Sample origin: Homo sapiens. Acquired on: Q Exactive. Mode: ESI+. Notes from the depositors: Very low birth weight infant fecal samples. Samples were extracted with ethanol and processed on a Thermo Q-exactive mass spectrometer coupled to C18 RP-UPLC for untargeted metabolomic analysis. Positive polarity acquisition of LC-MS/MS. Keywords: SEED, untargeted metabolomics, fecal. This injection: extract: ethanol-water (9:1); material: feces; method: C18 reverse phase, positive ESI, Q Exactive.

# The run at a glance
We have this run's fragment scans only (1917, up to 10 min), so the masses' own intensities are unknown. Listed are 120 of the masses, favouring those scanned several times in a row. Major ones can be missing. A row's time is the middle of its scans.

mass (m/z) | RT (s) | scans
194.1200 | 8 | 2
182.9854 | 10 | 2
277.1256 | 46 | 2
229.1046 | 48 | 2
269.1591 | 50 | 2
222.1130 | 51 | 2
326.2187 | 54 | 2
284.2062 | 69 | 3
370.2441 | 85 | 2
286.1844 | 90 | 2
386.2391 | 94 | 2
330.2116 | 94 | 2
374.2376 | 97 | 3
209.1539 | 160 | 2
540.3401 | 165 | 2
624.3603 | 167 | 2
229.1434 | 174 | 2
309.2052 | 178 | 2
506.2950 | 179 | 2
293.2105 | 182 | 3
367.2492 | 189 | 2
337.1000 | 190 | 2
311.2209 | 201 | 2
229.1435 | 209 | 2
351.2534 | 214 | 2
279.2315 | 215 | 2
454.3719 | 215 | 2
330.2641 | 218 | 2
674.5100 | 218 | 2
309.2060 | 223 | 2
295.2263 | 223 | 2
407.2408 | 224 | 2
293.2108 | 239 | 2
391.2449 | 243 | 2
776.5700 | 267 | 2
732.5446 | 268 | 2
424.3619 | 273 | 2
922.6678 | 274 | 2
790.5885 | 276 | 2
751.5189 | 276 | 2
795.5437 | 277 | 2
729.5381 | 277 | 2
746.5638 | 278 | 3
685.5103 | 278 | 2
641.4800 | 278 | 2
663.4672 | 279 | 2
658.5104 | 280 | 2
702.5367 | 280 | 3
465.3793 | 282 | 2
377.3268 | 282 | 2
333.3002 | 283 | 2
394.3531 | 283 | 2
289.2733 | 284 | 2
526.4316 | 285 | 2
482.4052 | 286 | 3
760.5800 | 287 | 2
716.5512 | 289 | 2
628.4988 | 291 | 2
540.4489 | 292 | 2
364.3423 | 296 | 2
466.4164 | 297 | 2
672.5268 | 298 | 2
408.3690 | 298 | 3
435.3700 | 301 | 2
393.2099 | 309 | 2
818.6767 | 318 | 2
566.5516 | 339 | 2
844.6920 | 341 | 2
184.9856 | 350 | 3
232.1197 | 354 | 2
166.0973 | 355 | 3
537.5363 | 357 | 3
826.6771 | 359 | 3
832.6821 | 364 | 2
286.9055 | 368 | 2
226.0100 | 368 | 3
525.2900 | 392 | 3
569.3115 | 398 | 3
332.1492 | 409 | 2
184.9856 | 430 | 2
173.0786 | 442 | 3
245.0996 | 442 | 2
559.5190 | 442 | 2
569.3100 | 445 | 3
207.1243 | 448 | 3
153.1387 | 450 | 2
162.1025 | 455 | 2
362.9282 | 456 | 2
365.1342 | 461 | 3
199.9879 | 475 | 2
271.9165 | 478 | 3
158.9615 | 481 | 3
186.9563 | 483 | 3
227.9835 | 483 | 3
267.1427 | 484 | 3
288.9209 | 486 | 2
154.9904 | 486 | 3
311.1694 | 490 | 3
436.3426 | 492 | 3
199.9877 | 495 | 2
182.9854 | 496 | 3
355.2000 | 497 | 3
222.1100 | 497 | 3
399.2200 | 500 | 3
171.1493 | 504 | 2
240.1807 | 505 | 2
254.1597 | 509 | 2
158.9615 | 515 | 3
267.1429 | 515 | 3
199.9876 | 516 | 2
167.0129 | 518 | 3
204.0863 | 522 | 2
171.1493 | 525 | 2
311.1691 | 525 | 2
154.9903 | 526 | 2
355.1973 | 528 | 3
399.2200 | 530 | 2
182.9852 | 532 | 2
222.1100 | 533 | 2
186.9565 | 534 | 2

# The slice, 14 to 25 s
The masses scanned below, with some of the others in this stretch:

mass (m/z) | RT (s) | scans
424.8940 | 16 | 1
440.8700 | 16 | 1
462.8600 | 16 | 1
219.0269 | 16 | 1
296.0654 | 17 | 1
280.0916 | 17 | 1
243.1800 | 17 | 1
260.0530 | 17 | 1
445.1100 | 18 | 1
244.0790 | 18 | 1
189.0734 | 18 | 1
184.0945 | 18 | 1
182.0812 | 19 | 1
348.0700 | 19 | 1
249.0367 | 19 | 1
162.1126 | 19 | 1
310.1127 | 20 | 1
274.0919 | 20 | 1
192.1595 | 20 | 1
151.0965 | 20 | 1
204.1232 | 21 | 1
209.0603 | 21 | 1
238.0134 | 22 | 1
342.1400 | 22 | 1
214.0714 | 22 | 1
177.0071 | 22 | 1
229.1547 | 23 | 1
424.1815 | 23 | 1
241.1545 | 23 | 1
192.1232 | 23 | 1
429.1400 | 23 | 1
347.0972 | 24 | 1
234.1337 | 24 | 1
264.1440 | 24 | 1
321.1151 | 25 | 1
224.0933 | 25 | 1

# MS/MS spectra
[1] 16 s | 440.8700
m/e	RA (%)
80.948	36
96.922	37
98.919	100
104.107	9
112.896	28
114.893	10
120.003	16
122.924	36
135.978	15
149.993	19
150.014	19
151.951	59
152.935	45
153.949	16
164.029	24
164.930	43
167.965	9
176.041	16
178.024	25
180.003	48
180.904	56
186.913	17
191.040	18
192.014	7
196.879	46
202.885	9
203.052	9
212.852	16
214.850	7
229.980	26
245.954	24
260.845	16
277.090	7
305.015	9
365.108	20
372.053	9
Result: Reads as inorganic or metal-containing ion. A better scan would help confirm this.

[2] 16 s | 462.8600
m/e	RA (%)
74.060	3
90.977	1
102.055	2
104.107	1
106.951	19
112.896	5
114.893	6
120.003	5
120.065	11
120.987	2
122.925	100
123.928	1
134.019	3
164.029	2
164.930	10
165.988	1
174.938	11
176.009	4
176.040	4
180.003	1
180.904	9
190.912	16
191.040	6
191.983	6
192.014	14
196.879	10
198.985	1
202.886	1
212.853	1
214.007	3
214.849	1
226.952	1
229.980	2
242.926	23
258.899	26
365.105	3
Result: Reads as inorganic or metal-containing ion.

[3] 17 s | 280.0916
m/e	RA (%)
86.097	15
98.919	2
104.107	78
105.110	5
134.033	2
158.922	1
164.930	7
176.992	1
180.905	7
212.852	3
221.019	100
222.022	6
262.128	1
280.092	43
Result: Peaks explained: 221.019 C5H11NaO6P+, 104.107 C5H14NO+. Glycero-3-phosphocholine, C[N+](C)(C)CCOP(=O)([O-])OCC(O)CO; C8H20NO6P, [M+Na]+. No standard was run. Class: Glycerophospholipids.
Ranked candidates for C8H20NO6P [M+Na]+: Glycero-3-phosphocholine, C[N+](C)(C)CCOP(=O)([O-])OCC(O)CO: 0.97; other: 0.03

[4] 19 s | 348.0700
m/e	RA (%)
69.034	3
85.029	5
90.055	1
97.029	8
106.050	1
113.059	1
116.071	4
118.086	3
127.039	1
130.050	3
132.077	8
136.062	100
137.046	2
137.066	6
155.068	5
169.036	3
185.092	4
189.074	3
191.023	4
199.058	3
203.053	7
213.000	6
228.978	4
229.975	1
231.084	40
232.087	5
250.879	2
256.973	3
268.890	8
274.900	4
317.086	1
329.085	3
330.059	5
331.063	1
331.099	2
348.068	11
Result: Peaks explained: 330.059 C10H13N5O6P+, 136.062 C5H6N5+, 132.077 C4H10N3O2+, 116.071 C5H10NO2+, 97.029 C5H5O2+, 85.029 C4H5O2+. adenosine 5'-monophosphate, Nc1ncnc2c1ncn2C1OC(COP(=O)(O)O)C(O)C1O or a close isomer (C10H14N5O7P, [M+H]+).
Ranked candidates for C10H14N5O7P [M+H]+: adenosine 5'-monophosphate, Nc1ncnc2c1ncn2C1OC(COP(=O)(O)O)C(O)C1O: 0.46; 2'-Adenylic acid, Nc1ncnc2c1ncn2C1OC(CO)C(O)C1OP(=O)(O)O: 0.16; 3'-AMP, Nc1ncnc2c1ncn2C1OC(CO)C(OP(=O)(O)O)C1O: 0.14; 7-(5-O-phosphono-ribofuranosyl)-7H-purin-2-amine, N=c1nc2ncn(C3OC(COP(=O)(O)O)C(O)C3O)c2c[nH]1: 0.03; other: 0.21

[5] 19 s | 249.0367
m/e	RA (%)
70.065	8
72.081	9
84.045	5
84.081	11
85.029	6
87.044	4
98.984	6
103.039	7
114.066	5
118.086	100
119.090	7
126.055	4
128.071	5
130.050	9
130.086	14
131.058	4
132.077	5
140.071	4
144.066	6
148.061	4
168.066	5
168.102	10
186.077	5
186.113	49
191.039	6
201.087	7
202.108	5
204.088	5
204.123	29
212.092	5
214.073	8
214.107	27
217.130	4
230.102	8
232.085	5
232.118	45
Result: By mass alone: 130.050 C5H8NO3+, 103.039 C4H7O3+, 85.029 C4H5O2+, 72.081 C4H10N+, 70.065 C4H8N+.

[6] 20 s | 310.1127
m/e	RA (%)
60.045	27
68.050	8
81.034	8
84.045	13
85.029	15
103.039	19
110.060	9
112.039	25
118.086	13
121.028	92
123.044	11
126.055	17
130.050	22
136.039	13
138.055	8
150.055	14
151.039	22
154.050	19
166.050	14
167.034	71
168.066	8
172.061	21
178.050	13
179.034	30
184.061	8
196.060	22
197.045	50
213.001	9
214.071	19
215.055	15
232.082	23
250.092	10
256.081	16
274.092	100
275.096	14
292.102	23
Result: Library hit: N-acetylneuraminate; C11H19NO9; [M+H]+; CC(=O)NC1C(O)CC(O)(C(=O)O)OC1C(O)C(O)CO. Ambiguous: Aceneuramic acid (CC(=O)NC(C(O)CC(=O)C(=O)O)C(O)C(O)C(O)CO) fits too. Belongs to Organic oxygen compounds / Organooxygen compounds.

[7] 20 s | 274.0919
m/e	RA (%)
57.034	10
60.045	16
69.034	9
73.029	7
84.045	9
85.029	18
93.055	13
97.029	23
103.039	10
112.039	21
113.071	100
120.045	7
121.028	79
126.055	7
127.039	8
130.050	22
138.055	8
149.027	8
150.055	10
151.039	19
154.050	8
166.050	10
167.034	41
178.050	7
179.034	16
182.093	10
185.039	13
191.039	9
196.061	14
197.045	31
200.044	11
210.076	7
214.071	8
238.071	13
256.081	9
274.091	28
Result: Appears at about the same time as scan 6, and together they fit one molecule, C11H19NO9, as [M+H]+ there and [M+H-2H2O]+ here. So this ion is probably C11H16NO7+.

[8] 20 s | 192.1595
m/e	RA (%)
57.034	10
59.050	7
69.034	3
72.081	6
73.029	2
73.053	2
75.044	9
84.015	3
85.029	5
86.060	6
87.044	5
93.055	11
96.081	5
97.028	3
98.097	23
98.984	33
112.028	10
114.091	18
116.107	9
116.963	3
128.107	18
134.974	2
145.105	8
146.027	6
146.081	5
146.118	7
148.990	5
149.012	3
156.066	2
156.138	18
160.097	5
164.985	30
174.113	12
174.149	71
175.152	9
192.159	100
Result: Ion C9H22NO3+, likely [M+H]+ of C9H21NO3; structure open. A better scan would help confirm this.
Ranked candidates for C9H21NO3 [M+H]+: Triisopropanolamine, CC(O)CN(CC(C)O)CC(C)O: 0.23; other: 0.77

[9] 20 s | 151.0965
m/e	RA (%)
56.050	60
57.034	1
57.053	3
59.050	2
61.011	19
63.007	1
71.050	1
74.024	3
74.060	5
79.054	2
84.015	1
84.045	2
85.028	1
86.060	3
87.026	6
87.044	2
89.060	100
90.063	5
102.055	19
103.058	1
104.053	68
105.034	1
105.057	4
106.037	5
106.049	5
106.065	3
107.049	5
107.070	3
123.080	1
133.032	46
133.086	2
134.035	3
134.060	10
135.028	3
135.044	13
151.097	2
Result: [M+H]+ of C6H14O4; best candidate, uncertain: Triethylene glycol, OCCOCCOCCO. Much of the strong signal is not assigned to this ion.

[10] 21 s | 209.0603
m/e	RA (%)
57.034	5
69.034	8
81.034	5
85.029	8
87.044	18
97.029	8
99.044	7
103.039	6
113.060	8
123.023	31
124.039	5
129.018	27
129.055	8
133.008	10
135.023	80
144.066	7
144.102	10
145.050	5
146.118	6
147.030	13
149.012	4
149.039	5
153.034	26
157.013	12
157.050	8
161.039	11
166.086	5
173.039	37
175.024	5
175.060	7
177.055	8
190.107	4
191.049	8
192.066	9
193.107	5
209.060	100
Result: Likely calcium adduct ion: CaC8H13N2O2+.

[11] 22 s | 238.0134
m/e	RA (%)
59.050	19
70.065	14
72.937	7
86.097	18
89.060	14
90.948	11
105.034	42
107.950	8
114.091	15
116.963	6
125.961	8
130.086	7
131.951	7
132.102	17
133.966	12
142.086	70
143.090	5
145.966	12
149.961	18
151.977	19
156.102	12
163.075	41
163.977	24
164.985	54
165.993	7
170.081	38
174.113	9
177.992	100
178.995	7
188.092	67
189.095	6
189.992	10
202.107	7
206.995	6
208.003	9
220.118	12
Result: Likely iron adduct ion: FeC6H14O6+. A better scan would help confirm this.

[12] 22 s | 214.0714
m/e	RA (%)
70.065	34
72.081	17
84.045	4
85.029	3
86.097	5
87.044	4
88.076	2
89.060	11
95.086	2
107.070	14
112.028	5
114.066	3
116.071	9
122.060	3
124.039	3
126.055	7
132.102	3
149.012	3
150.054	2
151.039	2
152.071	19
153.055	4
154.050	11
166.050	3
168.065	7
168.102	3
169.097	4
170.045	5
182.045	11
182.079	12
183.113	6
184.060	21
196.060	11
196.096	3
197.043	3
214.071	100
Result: Assigned product ions: 184.060 C8H10NO4+, 70.065 C4H8N+. Ion formula C9H12NO5+; adduct and structure open.

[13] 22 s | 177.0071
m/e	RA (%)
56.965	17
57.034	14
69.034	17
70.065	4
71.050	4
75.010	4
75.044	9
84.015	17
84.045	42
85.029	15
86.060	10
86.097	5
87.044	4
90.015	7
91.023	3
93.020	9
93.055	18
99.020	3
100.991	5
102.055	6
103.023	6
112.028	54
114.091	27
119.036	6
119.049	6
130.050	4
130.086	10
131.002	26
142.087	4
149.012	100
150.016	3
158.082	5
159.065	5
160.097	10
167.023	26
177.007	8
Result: Reads as metal adduct ion.

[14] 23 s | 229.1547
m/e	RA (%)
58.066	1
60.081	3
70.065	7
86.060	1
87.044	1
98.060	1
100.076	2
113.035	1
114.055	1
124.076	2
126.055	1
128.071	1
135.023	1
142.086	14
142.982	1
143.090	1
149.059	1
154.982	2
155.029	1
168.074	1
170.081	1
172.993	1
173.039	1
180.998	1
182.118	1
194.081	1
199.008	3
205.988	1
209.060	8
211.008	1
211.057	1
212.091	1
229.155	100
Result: Assigned ions: 142.086 C7H12NO2+, 70.065 C4H8N+. Tentative composition C11H21N2O3+.

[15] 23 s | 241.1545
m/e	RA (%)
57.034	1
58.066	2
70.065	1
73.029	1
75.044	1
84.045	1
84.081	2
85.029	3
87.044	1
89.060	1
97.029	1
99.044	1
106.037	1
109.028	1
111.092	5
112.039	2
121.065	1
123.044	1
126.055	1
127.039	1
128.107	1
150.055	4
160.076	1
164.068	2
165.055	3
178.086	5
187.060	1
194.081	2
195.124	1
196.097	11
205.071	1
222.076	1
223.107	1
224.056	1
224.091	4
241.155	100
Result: Tentative composition C12H21N2O3+.

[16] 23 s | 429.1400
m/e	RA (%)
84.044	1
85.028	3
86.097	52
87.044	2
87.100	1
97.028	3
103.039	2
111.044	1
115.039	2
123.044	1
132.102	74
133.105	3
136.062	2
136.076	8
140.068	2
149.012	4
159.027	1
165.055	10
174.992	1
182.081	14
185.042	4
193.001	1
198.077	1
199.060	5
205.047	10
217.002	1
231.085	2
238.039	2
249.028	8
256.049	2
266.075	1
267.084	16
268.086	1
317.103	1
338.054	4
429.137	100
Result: Candidate ion formulas, none certain: C20H21N4O7+, score 0.13. By mass alone: 86.097 C5H12N+. Often a marker: 86.097 (leucine or isoleucine immonium); isomers are possible.

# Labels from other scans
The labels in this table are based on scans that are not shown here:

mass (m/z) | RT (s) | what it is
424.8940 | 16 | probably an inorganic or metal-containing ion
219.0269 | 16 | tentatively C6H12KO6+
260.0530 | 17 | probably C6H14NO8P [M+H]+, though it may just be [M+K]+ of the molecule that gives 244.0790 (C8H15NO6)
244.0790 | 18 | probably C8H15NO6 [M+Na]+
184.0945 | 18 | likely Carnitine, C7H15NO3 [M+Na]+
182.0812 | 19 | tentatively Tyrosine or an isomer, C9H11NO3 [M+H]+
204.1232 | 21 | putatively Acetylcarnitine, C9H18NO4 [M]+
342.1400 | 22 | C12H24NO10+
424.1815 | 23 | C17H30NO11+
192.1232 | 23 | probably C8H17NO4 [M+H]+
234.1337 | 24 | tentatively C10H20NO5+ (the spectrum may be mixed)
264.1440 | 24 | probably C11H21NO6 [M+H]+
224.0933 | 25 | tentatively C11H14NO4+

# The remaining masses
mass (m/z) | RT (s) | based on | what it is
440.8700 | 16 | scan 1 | probably an inorganic or metal-containing ion
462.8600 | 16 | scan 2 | probably an inorganic or metal-containing ion
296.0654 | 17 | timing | probably [M+K]+ of the molecule that gives 280.0916 (Glycero-3-phosphocholine)
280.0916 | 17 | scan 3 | Glycero-3-phosphocholine, C8H20NO6P [M+Na]+
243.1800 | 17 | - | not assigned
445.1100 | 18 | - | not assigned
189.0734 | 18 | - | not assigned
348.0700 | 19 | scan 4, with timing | adenosine 5'-monophosphate or an isomer, C10H14N5O7P [M+H]+, though it may just be [M+K]+ of the molecule that gives 310.1127 (putatively N-acetylneuraminate or an isomer)
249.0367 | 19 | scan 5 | not assigned
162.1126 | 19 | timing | probably [M+H]+ of the molecule that gives 184.0945 (likely Carnitine)
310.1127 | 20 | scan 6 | putatively N-acetylneuraminate or an isomer, C11H19NO9 [M+H]+
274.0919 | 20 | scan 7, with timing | probably [M+H-2H2O]+ of the molecule that gives 310.1127 (putatively N-acetylneuraminate or an isomer)
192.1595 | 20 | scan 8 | probably C9H21NO3 [M+H]+
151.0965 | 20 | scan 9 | tentatively Triethylene glycol, C6H14O4 [M+H]+ (the spectrum may be mixed), usually a lab contaminant
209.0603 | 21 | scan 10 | probably a calcium adduct ion
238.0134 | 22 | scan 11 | probably an iron adduct ion
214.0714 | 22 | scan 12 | C9H12NO5+
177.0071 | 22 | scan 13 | probably a metal adduct ion
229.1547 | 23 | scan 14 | tentatively C11H21N2O3+
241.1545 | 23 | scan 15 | tentatively C12H21N2O3+
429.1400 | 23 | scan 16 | not assigned
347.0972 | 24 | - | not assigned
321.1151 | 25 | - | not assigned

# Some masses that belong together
- At 17 s, 2 masses probably come from one molecule, Glycero-3-phosphocholine (C8H20NO6P): 280.0916 [M+Na]+ and 296.0654 [M+K]+.
- At 18 s, 2 masses probably come from one molecule, likely Carnitine (C7H15NO3): 184.0945 [M+Na]+ and 162.1126 [M+H]+.
- At 20 s, 2 masses probably come from one molecule, putatively N-acetylneuraminate or an isomer (C11H19NO9): 310.1127 [M+H]+ and 274.0919 [M+H-2H2O]+.